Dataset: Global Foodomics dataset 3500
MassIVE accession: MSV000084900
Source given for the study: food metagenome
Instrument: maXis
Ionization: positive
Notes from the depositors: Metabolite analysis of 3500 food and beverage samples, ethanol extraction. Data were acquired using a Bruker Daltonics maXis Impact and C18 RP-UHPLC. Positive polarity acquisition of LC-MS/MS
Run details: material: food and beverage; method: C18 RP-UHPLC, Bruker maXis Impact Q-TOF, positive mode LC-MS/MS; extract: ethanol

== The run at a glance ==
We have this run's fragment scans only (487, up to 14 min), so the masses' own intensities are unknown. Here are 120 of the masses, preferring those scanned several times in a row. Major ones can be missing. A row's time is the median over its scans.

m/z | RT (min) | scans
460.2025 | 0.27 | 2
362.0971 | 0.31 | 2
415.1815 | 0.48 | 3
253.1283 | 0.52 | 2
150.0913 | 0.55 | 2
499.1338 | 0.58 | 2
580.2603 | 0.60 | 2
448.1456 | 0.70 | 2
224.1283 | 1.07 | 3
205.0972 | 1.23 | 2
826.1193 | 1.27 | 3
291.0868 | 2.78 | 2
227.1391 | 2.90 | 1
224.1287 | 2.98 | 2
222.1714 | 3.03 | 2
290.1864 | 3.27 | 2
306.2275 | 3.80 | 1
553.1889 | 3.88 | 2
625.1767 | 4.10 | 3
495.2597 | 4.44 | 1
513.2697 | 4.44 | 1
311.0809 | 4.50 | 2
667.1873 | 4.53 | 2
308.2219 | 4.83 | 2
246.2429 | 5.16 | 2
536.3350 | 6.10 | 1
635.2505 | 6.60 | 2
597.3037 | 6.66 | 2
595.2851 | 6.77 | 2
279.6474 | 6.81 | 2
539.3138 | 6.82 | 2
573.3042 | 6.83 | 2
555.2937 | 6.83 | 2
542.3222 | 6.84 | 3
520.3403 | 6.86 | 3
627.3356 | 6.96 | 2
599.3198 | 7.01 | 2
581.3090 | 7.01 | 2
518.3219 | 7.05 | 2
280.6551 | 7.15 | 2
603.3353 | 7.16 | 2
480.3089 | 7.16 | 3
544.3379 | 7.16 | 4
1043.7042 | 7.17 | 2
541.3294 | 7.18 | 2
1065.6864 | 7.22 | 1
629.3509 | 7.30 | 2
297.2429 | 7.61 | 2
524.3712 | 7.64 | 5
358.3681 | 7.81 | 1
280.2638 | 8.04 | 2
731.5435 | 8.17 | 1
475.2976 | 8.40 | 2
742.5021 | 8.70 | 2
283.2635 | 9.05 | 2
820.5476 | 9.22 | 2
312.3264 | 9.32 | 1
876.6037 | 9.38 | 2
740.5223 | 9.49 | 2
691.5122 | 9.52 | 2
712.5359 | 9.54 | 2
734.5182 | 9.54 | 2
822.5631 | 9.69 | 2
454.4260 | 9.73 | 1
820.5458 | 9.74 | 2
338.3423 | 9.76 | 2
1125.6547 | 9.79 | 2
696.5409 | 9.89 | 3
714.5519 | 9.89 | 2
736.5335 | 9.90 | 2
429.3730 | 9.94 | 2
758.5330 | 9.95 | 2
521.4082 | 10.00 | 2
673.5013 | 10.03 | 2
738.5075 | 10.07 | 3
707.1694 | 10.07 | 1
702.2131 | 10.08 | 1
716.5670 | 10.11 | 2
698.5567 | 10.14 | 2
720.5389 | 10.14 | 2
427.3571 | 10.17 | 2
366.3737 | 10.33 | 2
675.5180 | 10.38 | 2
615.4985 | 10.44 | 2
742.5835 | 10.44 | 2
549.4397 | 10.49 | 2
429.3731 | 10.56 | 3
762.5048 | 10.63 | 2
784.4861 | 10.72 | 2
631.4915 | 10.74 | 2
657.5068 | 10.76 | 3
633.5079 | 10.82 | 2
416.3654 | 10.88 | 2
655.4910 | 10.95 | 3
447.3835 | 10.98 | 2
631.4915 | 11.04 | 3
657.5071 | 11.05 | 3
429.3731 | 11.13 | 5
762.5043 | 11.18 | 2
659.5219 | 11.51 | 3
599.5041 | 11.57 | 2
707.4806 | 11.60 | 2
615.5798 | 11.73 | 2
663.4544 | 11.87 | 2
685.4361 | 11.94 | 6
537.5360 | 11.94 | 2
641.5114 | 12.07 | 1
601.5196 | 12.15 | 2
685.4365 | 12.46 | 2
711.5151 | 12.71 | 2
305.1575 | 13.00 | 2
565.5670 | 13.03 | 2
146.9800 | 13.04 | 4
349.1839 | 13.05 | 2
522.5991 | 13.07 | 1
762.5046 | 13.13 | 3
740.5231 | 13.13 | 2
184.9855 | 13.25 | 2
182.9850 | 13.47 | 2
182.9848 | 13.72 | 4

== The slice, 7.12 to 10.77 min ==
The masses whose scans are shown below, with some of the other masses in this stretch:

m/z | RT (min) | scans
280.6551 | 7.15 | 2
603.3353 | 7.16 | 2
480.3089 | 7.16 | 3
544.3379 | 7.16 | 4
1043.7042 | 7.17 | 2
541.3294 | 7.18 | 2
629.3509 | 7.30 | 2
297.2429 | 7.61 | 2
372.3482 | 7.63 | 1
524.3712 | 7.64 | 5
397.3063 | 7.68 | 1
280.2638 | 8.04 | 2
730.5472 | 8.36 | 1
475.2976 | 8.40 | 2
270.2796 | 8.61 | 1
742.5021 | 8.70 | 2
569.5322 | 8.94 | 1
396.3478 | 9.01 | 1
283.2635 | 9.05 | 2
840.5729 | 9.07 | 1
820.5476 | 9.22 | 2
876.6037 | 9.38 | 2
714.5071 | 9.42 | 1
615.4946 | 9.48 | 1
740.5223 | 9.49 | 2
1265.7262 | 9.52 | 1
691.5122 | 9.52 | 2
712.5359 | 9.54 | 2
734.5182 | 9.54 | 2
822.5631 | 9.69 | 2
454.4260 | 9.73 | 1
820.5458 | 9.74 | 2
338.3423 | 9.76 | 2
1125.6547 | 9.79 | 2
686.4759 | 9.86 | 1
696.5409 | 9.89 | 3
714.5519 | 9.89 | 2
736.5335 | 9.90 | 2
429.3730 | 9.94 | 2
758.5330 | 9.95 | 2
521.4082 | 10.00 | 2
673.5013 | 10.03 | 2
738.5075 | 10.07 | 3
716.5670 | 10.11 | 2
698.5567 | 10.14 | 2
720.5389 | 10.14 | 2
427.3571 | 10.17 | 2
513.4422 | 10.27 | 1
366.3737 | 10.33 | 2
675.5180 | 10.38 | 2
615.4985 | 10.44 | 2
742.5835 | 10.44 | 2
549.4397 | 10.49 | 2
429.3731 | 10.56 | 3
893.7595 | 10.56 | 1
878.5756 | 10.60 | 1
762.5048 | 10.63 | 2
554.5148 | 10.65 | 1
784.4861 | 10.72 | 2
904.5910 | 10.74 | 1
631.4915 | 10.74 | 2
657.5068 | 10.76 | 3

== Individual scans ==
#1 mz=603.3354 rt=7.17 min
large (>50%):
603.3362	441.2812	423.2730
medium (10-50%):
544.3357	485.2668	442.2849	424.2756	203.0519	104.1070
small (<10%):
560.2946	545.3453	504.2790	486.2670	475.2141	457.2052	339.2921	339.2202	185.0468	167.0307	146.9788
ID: The ion is C28H52NaO12+. A better scan would help confirm this.

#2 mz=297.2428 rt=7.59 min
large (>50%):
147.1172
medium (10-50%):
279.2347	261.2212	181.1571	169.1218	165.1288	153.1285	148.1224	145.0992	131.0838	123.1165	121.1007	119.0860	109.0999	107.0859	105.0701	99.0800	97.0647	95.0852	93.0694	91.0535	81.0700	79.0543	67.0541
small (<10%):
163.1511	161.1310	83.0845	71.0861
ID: The ion is C18H33O3+.
Peak formulas, by exact mass: m/z 261.2212 C18H29O+; m/z 169.1218 C10H17O2+; m/z 147.1172 C11H15+; m/z 123.1165 C9H15+; m/z 121.1007 C9H13+; m/z 119.0860 C9H11+; m/z 107.0859 C8H11+; m/z 105.0701 C8H9+; m/z 99.0800 C6H11O+; m/z 97.0647 C6H9O+; m/z 95.0852 C7H11+; m/z 93.0694 C7H9+; m/z 91.0535 C7H7+; m/z 83.0845 C6H11+; m/z 81.0700 C6H9+; m/z 79.0543 C6H7+; m/z 71.0861 C5H11+; m/z 67.0541 C5H7+

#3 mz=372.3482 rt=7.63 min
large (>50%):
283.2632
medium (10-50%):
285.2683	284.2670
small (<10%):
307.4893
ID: [M]+ of C22H46NO3; a weak lead is 2-hexadecanoyloxyethyl-(2-hydroxyethyl)-dimethylazanium, CCCCCCCCCCCCCCCC(=O)OCC[N+](C)(C)CCO or something close to it. Likely class: Organonitrogen compounds.
Peak formulas, by exact mass: m/z 283.2632 C18H35O2+

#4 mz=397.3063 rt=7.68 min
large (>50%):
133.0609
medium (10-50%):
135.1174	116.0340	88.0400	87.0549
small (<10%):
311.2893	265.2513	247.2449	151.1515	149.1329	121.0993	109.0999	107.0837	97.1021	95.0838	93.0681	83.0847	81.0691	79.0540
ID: C22H40N2O4, seen as [M+H]+: FA 18:1 amide of asparagine. Compound class: N-acyl amide.
Peak formulas, by exact mass: m/z 265.2513 C18H33O+; m/z 149.1329 C11H17+; m/z 135.1174 C10H15+; m/z 133.0609 C4H9N2O3+; m/z 116.0340 C4H6NO3+; m/z 88.0400 C3H6NO2+; m/z 87.0549 C3H7N2O+; m/z 83.0847 C6H11+; m/z 81.0691 C6H9+; m/z 79.0540 C6H7+

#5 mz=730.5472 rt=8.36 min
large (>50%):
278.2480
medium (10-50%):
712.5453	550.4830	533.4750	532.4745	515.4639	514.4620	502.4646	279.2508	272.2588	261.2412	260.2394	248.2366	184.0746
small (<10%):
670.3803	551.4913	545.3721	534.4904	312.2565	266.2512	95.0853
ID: Likely formula C40H75NO10 ([M+H]+, ion C40H76NO10+). Likely class: Sphingolipids.
Peak formulas, by exact mass: m/z 550.4830 C34H64NO4+; m/z 278.2480 C18H32NO+; m/z 272.2588 C16H34NO2+; m/z 248.2366 C17H30N+; m/z 95.0853 C7H11+

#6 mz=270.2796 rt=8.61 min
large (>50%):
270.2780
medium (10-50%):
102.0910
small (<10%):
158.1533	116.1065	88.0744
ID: Likely formula C17H35NO ([M+H]+, ion C17H36NO+). Likely class: Fatty Acyls.
Possible structures for C17H35NO [M+H]+ (probability): N-octylnonanamide, CCCCCCCCNC(=O)CCCCCCCC 47%; 7-methyl-N-octyloctanamide, CCCCCCCCNC(=O)CCCCCC(C)C 8%; N-dodecylpentanamide, CCCCCCCCCCCCNC(=O)CCCC 5%; something else 40%
Peak formulas, by exact mass: m/z 270.2780 precursor; m/z 158.1533 C9H20NO+; m/z 116.1065 C6H14NO+; m/z 102.0910 C5H12NO+

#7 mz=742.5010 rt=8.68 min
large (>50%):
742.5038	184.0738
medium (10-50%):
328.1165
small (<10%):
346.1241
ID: Likely the lipid PC 32:4;O (C40H72NO9P, [M+H]+). A better scan would help confirm this.
Peak formulas, by exact mass: m/z 742.5038 precursor; m/z 328.1165 C18H18NO5+; m/z 184.0738 C5H15NO4P+

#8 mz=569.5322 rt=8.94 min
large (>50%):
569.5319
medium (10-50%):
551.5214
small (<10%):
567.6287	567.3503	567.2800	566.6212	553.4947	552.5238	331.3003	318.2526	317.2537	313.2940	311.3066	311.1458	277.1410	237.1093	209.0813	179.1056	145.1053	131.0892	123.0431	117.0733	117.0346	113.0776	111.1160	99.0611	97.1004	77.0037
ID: Losses from the precursor: H2O to 551.5214. No confident formula. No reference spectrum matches.

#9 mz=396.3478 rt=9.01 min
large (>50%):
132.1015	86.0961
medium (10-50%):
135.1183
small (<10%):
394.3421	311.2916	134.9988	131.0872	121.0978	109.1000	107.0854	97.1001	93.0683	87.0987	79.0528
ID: [M+H]+ of FA 18:1 amide of leucine, C24H45NO3; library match, given at the level the spectrum supports. (N-acyl amide).
Peak formulas, by exact mass: m/z 132.1015 C6H14NO2+; m/z 107.0854 C8H11+; m/z 97.1001 C7H13+; m/z 86.0961 C5H12N+

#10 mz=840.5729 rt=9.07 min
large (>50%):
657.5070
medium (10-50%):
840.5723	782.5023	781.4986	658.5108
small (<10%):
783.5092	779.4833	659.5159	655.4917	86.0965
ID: Likely formula C44H84NO10P ([M+Na]+, ion C44H84NNaO10P+). Likely class: Glycerophospholipids.
Peak formulas, by exact mass: m/z 840.5723 precursor; m/z 781.4986 C41H75NaO10P+; m/z 86.0965 C5H12N+

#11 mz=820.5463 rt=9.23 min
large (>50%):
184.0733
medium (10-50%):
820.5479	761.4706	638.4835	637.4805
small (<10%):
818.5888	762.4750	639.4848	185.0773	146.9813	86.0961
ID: The ion is C44H80NNaO9P+. Likely class: Glycerophospholipids.
Peak formulas, by exact mass: m/z 820.5479 precursor; m/z 761.4706 C41H71NaO9P+; m/z 146.9813 C2H5NaO4P+; m/z 86.0961 C5H12N+

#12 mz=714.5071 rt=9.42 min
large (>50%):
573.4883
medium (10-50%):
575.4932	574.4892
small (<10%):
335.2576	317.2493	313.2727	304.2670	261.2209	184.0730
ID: The ion is C39H73NO8P+. Likely class: Glycerophospholipids.
Peak formulas, by exact mass: m/z 573.4883 C37H65O4+; m/z 335.2576 C21H35O3+; m/z 313.2727 C19H37O3+; m/z 261.2209 C18H29O+; m/z 184.0730 C5H15NO4P+

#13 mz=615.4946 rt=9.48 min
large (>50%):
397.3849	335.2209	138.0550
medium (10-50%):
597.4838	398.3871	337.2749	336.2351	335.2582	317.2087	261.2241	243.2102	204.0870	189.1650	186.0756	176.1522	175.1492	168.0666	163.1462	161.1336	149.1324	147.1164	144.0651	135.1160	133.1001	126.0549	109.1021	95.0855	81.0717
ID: Losses from the precursor: H2O to 597.4838. Small ions: 149.1324 C11H17+, 147.1164 C11H15+, 144.0651 C6H10NO3+, 138.0550 C7H8NO2+, 126.0549 C6H8NO2+, 95.0855 C7H11+. No confident formula. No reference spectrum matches.

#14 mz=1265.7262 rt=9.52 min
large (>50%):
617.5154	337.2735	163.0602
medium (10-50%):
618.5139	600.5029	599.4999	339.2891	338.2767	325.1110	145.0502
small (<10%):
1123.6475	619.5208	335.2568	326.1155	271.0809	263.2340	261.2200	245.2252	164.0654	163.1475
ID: Small ions: 163.1475 C12H19+, 163.0602 C6H11O5+, 145.0502 C7H5N4+. No confident formula. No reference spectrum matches.

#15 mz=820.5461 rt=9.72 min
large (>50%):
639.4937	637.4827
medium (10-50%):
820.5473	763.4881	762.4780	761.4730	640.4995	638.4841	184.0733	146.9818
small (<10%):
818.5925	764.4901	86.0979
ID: Likely formula C44H80NO9P ([M+Na]+, ion C44H80NNaO9P+). Likely class: Glycerophospholipids.
Peak formulas, by exact mass: m/z 820.5473 precursor; m/z 763.4881 C41H73NaO9P+; m/z 762.4780 C41H72NaO9P+•; m/z 761.4730 C41H71NaO9P+; m/z 637.4827 C41H65O5+; m/z 146.9818 C2H5NaO4P+

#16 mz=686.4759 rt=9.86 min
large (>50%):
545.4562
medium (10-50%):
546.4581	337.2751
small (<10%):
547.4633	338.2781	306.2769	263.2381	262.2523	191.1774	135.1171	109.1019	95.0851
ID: phosphatidylethanolamine; PE 32:3; C37H68NO8P; [M+H]+.
Peak formulas, by exact mass: m/z 545.4562 C35H61O4+; m/z 337.2751 C24H35N+•; m/z 262.2523 C18H32N+; m/z 135.1171 C10H15+; m/z 109.1019 C8H13+; m/z 95.0851 C7H11+

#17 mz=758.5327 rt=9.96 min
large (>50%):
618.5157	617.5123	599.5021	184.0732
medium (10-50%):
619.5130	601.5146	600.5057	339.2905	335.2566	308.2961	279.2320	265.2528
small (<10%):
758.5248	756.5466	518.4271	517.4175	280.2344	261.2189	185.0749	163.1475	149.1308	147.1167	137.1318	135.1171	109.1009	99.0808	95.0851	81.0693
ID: The ion is C41H77NO9P+. Likely class: Glycerophospholipids.
Peak formulas, by exact mass: m/z 758.5248 precursor; m/z 617.5123 C39H69O5+; m/z 599.5021 C39H67O4+; m/z 339.2905 C24H37N+•; m/z 335.2566 C21H35O3+; m/z 279.2320 C18H31O2+; m/z 265.2528 C18H33O+; m/z 184.0732 C5H15NO4P+; m/z 163.1475 C12H19+; m/z 147.1167 C11H15+; m/z 137.1318 C10H17+; m/z 135.1171 C10H15+; m/z 109.1009 C8H13+; m/z 99.0808 C6H11O+; m/z 95.0851 C7H11+; m/z 81.0693 C6H9+

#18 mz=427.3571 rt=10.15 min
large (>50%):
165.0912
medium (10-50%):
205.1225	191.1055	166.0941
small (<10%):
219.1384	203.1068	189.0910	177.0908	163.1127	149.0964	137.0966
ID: The ion is C29H47O2+. Likely class: Prenol lipids.
Possible structures for C29H46O2 [M+H]+ (probability): CC(C)=CCCC(C)=CCCC(C)CCCC1(C)CCc2c(C)c(O)c(C)c(C)c2O1 48%; something else 52%
Peak formulas, by exact mass: m/z 219.1384 C14H19O2+; m/z 205.1225 C13H17O2+; m/z 203.1068 C13H15O2+; m/z 191.1055 C12H15O2+; m/z 189.0910 C12H13O2+; m/z 177.0908 C11H13O2+; m/z 165.0912 C10H13O2+; m/z 149.0964 C10H13O+; m/z 137.0966 C9H13O+

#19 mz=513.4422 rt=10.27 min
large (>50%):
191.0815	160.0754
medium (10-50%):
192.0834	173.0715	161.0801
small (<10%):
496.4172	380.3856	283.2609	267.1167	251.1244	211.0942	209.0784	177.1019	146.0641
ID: [M+H]+ of C33H56N2O2; a weak lead is N-[2-(5-hydroxy-1H-indol-3-yl)ethyl]tricosanamide, CCCCCCCCCCCCCCCCCCCCCCC(=O)NCCc1c[nH]c2ccc(O)cc12 or something close to it. Likely class: Indoles and derivatives.
Peak formulas, by exact mass: m/z 191.0815 C10H11N2O2+; m/z 177.1019 C10H13N2O+; m/z 173.0715 C10H9N2O+; m/z 160.0754 C10H10NO+

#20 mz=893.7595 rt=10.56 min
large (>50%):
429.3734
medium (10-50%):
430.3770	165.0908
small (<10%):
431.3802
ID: The ion is C58H101O6+.
Peak formulas, by exact mass: m/z 429.3734 C29H49O2+; m/z 165.0908 C10H13O2+

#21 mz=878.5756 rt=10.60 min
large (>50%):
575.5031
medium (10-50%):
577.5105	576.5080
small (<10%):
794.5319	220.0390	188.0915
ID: The ion is C45H85NO13P+. Likely class: Glycerophospholipids.
Peak formulas, by exact mass: m/z 794.5319 C44H77NO9P+; m/z 575.5031 C37H67O4+; m/z 188.0915 C8H14NO4+

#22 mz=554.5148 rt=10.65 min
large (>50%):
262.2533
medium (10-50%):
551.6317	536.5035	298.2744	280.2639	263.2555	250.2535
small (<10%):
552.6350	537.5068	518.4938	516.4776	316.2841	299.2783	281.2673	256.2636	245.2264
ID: The ion is C34H68NO4+.
Peak formulas, by exact mass: m/z 536.5035 C34H66NO3+; m/z 518.4938 C34H64NO2+; m/z 316.2841 C18H38NO3+; m/z 298.2744 C18H36NO2+; m/z 280.2639 C18H34NO+; m/z 262.2533 C18H32N+; m/z 256.2636 C16H34NO+; m/z 250.2535 C17H32N+; m/z 245.2264 C18H29+

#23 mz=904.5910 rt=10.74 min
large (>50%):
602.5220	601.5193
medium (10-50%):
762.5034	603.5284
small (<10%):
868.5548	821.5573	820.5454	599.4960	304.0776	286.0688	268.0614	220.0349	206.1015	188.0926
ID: The ion is C47H87NO13P+. Likely class: Glycerophospholipids.
Peak formulas, by exact mass: m/z 762.5034 C40H75O11P+•; m/z 601.5193 C39H69O4+; m/z 286.0688 C8H17NO8P+; m/z 206.1015 C8H16NO5+

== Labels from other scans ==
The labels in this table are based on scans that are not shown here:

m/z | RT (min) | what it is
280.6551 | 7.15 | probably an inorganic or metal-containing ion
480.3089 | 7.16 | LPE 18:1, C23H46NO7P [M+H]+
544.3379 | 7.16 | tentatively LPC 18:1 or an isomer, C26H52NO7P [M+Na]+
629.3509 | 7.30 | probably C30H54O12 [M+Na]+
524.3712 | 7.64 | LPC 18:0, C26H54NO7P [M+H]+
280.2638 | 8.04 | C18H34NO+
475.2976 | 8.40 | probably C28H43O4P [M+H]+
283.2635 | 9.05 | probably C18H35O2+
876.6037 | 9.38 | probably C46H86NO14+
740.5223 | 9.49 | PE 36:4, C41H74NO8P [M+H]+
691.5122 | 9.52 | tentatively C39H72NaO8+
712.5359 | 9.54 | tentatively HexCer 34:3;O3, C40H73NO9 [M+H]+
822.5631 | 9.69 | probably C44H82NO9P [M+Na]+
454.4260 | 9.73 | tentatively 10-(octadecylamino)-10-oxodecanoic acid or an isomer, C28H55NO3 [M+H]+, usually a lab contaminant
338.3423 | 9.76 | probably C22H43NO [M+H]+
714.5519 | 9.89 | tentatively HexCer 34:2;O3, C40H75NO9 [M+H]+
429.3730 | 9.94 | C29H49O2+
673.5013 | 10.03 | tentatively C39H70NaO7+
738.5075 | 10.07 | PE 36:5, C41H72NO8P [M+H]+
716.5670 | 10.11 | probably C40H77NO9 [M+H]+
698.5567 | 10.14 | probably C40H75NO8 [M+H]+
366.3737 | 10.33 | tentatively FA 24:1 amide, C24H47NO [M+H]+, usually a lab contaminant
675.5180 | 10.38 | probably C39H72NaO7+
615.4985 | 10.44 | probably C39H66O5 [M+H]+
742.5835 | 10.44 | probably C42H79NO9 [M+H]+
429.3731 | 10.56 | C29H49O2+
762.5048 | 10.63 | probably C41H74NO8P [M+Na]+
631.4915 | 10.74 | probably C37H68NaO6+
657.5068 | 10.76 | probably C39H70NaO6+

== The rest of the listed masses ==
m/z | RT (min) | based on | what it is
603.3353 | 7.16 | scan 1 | probably C28H52NaO12+
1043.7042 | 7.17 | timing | probably [2M+H]+ of the molecule that gives 544.3379 (tentatively LPC 18:1 or an isomer)
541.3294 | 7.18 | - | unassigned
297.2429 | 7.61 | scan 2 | C18H33O3+
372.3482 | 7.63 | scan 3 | tentatively 2-hexadecanoyloxyethyl-(2-hydroxyethyl)-dimethylazanium or an isomer, C22H46NO3 [M]+
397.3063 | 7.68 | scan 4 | putatively FA 18:1 amide of asparagine, C22H40N2O4 [M+H]+
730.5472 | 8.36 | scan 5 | probably C40H75NO10 [M+H]+
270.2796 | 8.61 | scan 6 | probably C17H35NO [M+H]+
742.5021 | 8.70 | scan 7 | likely PC 32:4;O, C40H72NO9P [M+H]+
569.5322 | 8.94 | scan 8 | unassigned
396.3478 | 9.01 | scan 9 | putatively FA 18:1 amide of leucine, C24H45NO3 [M+H]+
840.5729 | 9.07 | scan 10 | probably C44H84NO10P [M+Na]+
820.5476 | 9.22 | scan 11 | C44H80NNaO9P+
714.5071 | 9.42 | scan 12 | C39H73NO8P+
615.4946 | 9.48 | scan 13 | unassigned
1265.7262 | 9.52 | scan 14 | unassigned
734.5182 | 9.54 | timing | probably [M+Na]+ of the molecule that gives 712.5359 (tentatively HexCer 34:3;O3)
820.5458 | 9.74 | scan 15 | probably C44H80NO9P [M+Na]+
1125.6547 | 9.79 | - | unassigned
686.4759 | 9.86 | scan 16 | PE 32:3, C37H68NO8P [M+H]+
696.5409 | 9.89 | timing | probably [M+H-H2O]+ of the molecule that gives 714.5519 (tentatively HexCer 34:2;O3)
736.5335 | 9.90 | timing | probably [M+Na]+ of the molecule that gives 714.5519 (tentatively HexCer 34:2;O3)
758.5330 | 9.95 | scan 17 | C41H77NO9P+
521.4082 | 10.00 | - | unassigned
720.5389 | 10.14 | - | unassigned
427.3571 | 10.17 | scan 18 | C29H47O2+
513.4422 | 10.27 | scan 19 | tentatively N-[2-(5-hydroxy-1H-indol-3-yl)ethyl]tricosanamide or an isomer, C33H56N2O2 [M+H]+
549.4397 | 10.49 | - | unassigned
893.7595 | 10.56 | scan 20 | C58H101O6+
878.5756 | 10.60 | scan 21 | C45H85NO13P+
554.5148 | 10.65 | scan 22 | C34H68NO4+
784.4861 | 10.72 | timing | probably [M+2Na-H]+ of the molecule that gives 762.5048 (C41H74NO8P)
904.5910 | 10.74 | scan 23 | C47H87NO13P+

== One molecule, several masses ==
- At 7.16 min, 2 masses probably come from one molecule, tentatively LPC 18:1 or an isomer (C26H52NO7P): 544.3379 [M+Na]+ and 1043.7042 [2M+H]+.
- At 9.54 min, 2 masses probably come from one molecule, tentatively HexCer 34:3;O3 (C40H73NO9): 712.5359 [M+H]+ and 734.5182 [M+Na]+.
- At 9.89 min, 3 masses probably come from one molecule, tentatively HexCer 34:2;O3 (C40H75NO9): 714.5519 [M+H]+, 736.5335 [M+Na]+ and 696.5409 [M+H-H2O]+.
- At 10.63 min, 2 masses probably come from one molecule, C41H74NO8P: 762.5048 [M+Na]+ and 784.4861 [M+2Na-H]+.